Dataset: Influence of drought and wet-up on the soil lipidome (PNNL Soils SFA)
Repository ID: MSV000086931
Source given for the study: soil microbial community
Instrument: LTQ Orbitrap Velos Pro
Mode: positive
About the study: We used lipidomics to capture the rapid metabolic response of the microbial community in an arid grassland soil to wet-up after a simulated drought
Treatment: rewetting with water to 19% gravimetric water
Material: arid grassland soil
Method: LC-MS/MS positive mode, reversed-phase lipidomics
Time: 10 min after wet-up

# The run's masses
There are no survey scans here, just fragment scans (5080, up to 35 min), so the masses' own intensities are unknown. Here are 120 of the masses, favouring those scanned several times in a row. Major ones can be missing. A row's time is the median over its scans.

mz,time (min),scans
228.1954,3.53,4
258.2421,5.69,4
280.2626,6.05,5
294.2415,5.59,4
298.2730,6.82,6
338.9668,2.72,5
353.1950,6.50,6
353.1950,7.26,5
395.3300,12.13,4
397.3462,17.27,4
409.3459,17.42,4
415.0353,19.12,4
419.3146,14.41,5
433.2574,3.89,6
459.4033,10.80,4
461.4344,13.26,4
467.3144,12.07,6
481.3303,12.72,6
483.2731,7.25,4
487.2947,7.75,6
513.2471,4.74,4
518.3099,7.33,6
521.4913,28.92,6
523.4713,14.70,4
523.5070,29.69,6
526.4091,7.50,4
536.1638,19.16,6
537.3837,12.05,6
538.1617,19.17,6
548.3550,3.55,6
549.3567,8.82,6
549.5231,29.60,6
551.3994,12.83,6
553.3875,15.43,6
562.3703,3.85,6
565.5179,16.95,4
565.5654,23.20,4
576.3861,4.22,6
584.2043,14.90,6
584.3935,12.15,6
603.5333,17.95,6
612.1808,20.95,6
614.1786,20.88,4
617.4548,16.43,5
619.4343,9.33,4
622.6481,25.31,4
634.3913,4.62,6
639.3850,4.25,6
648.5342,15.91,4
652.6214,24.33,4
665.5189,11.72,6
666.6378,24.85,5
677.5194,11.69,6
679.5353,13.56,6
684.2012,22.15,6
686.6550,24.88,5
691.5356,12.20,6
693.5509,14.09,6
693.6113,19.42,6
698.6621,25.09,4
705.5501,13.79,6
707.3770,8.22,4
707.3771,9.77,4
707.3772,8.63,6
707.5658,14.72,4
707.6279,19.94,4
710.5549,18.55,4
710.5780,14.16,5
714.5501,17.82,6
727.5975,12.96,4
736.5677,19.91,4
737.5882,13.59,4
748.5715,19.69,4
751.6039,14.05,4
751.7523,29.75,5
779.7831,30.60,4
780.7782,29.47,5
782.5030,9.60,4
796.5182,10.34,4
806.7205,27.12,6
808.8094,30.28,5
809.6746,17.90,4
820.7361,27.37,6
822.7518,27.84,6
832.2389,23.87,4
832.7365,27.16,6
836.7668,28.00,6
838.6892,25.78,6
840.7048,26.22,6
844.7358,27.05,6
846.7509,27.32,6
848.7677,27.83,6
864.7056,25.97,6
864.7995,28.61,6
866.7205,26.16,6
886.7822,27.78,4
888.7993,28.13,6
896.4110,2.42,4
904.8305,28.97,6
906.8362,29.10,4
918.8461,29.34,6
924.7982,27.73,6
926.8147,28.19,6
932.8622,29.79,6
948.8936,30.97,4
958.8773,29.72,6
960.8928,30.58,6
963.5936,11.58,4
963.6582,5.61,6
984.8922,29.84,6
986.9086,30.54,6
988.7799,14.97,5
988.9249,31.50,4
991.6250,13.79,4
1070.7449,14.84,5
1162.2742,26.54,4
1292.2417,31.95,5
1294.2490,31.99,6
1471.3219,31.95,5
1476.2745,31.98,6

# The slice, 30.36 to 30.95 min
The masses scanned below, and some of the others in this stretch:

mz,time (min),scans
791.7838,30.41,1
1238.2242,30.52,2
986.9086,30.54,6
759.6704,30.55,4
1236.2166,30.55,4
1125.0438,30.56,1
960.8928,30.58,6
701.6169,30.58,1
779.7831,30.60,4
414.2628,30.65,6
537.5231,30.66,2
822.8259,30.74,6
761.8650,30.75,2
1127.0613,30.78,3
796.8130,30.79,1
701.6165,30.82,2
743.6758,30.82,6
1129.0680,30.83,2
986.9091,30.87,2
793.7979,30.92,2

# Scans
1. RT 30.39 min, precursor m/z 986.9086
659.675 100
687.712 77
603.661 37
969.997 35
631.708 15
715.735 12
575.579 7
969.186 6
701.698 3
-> Ion formula probably C63H120NO6+.

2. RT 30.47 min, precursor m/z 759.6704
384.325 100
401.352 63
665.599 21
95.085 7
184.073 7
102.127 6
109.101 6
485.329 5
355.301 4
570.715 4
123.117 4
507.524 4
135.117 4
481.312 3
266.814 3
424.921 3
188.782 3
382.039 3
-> Fragments with one fitting formula: 109.101 C8H13+, 102.127 C6H16N+, 95.085 C7H11+. Tentative formulas, best first: C44H92N2O5P+ 0.11.

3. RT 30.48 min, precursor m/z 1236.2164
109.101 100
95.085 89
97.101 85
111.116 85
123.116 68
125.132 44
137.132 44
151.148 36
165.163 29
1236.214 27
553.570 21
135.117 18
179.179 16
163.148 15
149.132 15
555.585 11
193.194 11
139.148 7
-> Fragments with one fitting formula: 165.163 C12H21+, 163.148 C12H19+, 151.148 C11H19+, 149.132 C11H17+, 139.148 C10H19+, 137.132 C10H17+, 135.117 C10H15+, 125.132 C9H17+, 123.116 C9H15+, 111.116 C8H15+, 109.101 C8H13+, 97.101 C7H13+, 95.085 C7H11+.

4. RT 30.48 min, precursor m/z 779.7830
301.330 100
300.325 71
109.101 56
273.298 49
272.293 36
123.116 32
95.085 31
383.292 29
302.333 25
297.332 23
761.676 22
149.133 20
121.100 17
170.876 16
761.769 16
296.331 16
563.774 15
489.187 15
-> Ion formula probably C51H103O4+.

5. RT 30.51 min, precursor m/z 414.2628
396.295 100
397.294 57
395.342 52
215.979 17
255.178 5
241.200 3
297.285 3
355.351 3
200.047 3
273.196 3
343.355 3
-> Composition C25H36NO4+; not identified further. This scan alone may not settle the call. Some main peaks are unassigned, so the spectrum may be mixed.

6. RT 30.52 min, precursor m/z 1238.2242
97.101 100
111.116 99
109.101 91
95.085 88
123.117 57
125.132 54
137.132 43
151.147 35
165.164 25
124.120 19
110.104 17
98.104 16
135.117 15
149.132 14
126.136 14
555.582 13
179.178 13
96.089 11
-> Fragments with one fitting formula: 165.164 C12H21+, 151.147 C11H19+, 149.132 C11H17+, 137.132 C10H17+, 135.117 C10H15+, 125.132 C9H17+, 123.117 C9H15+, 111.116 C8H15+, 109.101 C8H13+, 97.101 C7H13+, 95.085 C7H11+.

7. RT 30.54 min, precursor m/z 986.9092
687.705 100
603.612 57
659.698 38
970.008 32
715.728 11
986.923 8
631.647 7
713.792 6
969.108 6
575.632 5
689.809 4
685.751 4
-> Ion formula probably C63H120NO6+.

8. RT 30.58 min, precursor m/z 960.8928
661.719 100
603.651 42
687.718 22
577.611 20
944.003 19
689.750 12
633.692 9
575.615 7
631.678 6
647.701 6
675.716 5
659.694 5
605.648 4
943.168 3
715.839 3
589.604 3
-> Likely formula C61H114O6 ([M+NH4]+, ion C61H118NO6+). Confidence 0.76. Likely class: Glycerolipids.
Peak assignments:
m/z 689.750 C48H97O+
m/z 661.719 C46H93O+

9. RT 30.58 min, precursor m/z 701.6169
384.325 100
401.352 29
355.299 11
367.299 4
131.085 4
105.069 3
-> [M+H]+ of C44H80N2O4; a weak lead is CCCCCCC(O)CCCCCCCCCCC(=O)NCc1cccc(CNC(=O)CCCCCCCCCCC(O)CCCCCC)c1 or something close to it. Confidence 0.53.
Peak assignments:
m/z 401.352 C26H45N2O+
m/z 384.325 C26H42NO+
m/z 355.299 C25H39O+

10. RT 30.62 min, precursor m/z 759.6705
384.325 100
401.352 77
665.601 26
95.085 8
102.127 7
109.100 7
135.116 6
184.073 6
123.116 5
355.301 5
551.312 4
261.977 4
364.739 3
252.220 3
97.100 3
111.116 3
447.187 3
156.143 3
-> Fragments with one fitting formula: 135.116 C10H15+, 123.116 C9H15+, 102.127 C6H16N+, 95.085 C7H11+. Tentative formulas, best first: C44H92N2O5P+ 0.08.

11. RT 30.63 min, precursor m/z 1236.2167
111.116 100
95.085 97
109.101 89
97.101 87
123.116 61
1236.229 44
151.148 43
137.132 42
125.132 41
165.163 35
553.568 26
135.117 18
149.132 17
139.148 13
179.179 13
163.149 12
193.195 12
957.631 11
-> Fragments with one fitting formula: 165.163 C12H21+, 151.148 C11H19+, 149.132 C11H17+, 139.148 C10H19+, 137.132 C10H17+, 135.117 C10H15+, 125.132 C9H17+, 123.116 C9H15+, 111.116 C8H15+, 109.101 C8H13+, 97.101 C7H13+, 95.085 C7H11+.

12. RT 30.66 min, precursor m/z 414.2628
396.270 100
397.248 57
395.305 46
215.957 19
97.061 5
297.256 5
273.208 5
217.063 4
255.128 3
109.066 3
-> Composition C25H36NO4+; not identified further. This scan alone may not settle the call. Some main peaks are unassigned, so the spectrum may be mixed.

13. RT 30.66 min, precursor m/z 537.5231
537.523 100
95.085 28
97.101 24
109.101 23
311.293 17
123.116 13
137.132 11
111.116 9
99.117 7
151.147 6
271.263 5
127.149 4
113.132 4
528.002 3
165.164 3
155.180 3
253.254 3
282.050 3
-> Tentative formulas, best first: C35H69O3+ 0.84. The first would be C35H68O3 as [M+H]+. Assuming C35H69O3+: fragments: 311.293 C20H39O2+, 271.263 C17H35O2+, 165.164 C12H21+, 155.180 C11H23+, 151.147 C11H19+, 137.132 C10H17+, 127.149 C9H19+, 123.116 C9H15+, 113.132 C8H17+, 111.116 C8H15+, 109.101 C8H13+, 99.117 C7H15+, 97.101 C7H13+, 95.085 C7H11+.

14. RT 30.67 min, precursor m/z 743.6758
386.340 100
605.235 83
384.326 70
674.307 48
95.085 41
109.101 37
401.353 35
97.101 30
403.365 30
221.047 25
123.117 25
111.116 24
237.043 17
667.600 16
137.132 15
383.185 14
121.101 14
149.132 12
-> Fragments with one fitting formula: 149.132 C11H17+, 137.132 C10H17+, 123.117 C9H15+, 121.101 C9H13+, 111.116 C8H15+, 109.101 C8H13+, 97.101 C7H13+, 95.085 C7H11+.

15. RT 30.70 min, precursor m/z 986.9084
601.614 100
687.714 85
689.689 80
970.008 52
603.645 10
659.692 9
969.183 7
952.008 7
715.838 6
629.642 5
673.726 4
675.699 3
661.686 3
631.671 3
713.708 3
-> Ion formula probably C63H120NO6+.

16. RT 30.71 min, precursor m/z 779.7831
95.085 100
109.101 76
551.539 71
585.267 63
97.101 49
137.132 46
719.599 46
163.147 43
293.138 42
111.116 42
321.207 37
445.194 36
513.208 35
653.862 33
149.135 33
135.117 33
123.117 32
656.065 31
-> Ion formula probably C51H103O4+. This scan alone may not settle the call.

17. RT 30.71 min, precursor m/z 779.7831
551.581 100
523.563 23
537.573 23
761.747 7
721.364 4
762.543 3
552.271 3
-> Ion formula probably C51H103O4+. This scan alone may not settle the call.

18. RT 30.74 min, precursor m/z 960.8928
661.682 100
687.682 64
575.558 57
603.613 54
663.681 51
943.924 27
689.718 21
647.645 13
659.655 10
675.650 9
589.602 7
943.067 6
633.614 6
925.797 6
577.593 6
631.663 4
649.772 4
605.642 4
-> Likely formula C61H114O6 ([M+NH4]+, ion C61H118NO6+).

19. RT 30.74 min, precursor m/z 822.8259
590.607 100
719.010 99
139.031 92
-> Ion formula probably C53H108NO4+. This scan alone may not settle the call.

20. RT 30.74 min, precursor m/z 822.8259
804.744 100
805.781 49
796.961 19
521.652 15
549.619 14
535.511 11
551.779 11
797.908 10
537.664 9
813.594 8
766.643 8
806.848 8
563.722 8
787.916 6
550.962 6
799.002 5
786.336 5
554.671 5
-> Ion formula probably C53H108NO4+. This scan alone may not settle the call.

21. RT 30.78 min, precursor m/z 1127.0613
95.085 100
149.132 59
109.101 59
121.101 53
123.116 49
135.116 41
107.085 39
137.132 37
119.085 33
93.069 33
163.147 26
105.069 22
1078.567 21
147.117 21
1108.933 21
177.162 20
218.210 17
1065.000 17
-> Ion formula probably C80H136NO+. Confidence 0.62.
Peak assignments:
m/z 1065.000 C78H128+•
m/z 163.147 C12H19+
m/z 149.132 C11H17+
m/z 147.117 C11H15+
m/z 137.132 C10H17+
m/z 135.116 C10H15+
m/z 123.116 C9H15+
m/z 121.101 C9H13+
m/z 119.085 C9H11+
m/z 109.101 C8H13+
m/z 107.085 C8H11+
m/z 105.069 C8H9+
m/z 95.085 C7H11+
m/z 93.069 C7H9+
Chance of each structure for C80H132O [M+NH4]+:
Dolichol-16, CC(C)=CCCC(C)=CCCC(C)=CCCC(C)=CCCC(C)=CCCC(C)=CCCC(C)=CCCC(C)=CCCC(C)=CCCC(C)=CCCC(C)=CCCC(C)=CCCC(C)=CCCC(C)=CCCC(C)=CCCC(C)CCO, p=0.29
not listed, p=0.71

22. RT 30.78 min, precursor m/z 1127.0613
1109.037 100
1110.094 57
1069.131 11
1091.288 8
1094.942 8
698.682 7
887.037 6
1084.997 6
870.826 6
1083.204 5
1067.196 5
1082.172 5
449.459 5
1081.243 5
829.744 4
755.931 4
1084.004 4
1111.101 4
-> Ion formula probably C73H140NO6+. This scan alone may not settle the call.

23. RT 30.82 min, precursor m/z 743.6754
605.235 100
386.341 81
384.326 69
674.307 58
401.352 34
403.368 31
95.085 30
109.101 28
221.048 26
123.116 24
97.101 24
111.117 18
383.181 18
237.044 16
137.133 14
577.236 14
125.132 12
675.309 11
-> Fragments with one fitting formula: 137.133 C10H17+, 125.132 C9H17+, 123.116 C9H15+, 111.117 C8H15+, 109.101 C8H13+, 97.101 C7H13+, 95.085 C7H11+.

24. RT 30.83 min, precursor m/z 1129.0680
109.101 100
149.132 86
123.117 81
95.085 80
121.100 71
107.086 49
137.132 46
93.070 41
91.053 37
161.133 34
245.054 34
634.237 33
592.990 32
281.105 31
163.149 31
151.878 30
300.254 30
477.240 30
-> Ion formula probably C73H140NO6+.

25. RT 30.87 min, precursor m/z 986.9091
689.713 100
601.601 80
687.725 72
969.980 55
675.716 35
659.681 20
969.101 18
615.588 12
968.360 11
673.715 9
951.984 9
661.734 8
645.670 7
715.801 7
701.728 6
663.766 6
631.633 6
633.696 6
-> Composition C63H120NO6+; not identified further.

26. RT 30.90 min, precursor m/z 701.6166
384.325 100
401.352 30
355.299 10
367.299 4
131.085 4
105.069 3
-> [M+H]+ of C44H80N2O4; a weak lead is CCCCCCC(O)CCCCCCCCCCC(=O)NCc1cccc(CNC(=O)CCCCCCCCCCC(O)CCCCCC)c1 or something close to it. Confidence 0.53.
Peak assignments:
m/z 401.352 C26H45N2O+
m/z 384.325 C26H42NO+
m/z 355.299 C25H39O+

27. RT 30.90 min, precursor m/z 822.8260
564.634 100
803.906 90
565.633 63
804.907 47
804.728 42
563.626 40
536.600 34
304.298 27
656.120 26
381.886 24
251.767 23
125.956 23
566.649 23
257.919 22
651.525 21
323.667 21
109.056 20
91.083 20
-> Ion formula probably C53H108NO4+. This scan alone may not settle the call.

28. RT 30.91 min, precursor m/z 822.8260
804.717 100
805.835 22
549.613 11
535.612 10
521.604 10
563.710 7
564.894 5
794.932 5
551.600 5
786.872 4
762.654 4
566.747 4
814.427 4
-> Ion formula probably C53H108NO4+. This scan alone may not settle the call.

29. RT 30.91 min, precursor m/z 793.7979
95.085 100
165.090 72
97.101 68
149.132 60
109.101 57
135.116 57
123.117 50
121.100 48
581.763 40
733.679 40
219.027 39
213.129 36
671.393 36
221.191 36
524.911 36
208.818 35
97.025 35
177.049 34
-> Ion formula probably C52H105O4+. This scan alone may not settle the call.

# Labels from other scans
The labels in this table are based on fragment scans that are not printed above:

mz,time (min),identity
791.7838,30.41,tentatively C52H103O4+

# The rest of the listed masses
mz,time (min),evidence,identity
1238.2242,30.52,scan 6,unlabelled
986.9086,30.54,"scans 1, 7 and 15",tentatively C63H120NO6+
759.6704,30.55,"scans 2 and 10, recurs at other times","unlabelled (perhaps background, or a peak's tail)"
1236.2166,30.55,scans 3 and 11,unlabelled
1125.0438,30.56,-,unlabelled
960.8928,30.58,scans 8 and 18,probably C61H114O6 [M+NH4]+
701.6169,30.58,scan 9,"tentatively CCCCCCC(O)CCCCCCCCCCC(=O)NCc1cccc(CNC(=O)CCCCCCCCCCC(O)CCCCCC)c1 or an isomer, C44H80N2O4 [M+H]+, usually a lab contaminant"
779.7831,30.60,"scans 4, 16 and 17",tentatively C51H103O4+
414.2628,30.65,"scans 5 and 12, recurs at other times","probably C25H36NO4+ (the spectrum may be mixed) (perhaps background, or a peak's tail)"
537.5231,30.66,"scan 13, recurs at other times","unlabelled (perhaps background, or a peak's tail)"
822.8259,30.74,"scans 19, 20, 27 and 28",tentatively C53H108NO4+
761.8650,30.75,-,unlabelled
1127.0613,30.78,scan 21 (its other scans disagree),tentatively C80H136NO+
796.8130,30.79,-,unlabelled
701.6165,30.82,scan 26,"tentatively CCCCCCC(O)CCCCCCCCCCC(=O)NCc1cccc(CNC(=O)CCCCCCCCCCC(O)CCCCCC)c1 or an isomer, C44H80N2O4 [M+H]+, usually a lab contaminant"
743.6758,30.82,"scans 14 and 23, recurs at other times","unlabelled (perhaps background, or a peak's tail)"
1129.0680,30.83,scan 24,perhaps an isotope peak of C73H140NO6+
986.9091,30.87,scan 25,probably C63H120NO6+
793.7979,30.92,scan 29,tentatively C52H105O4+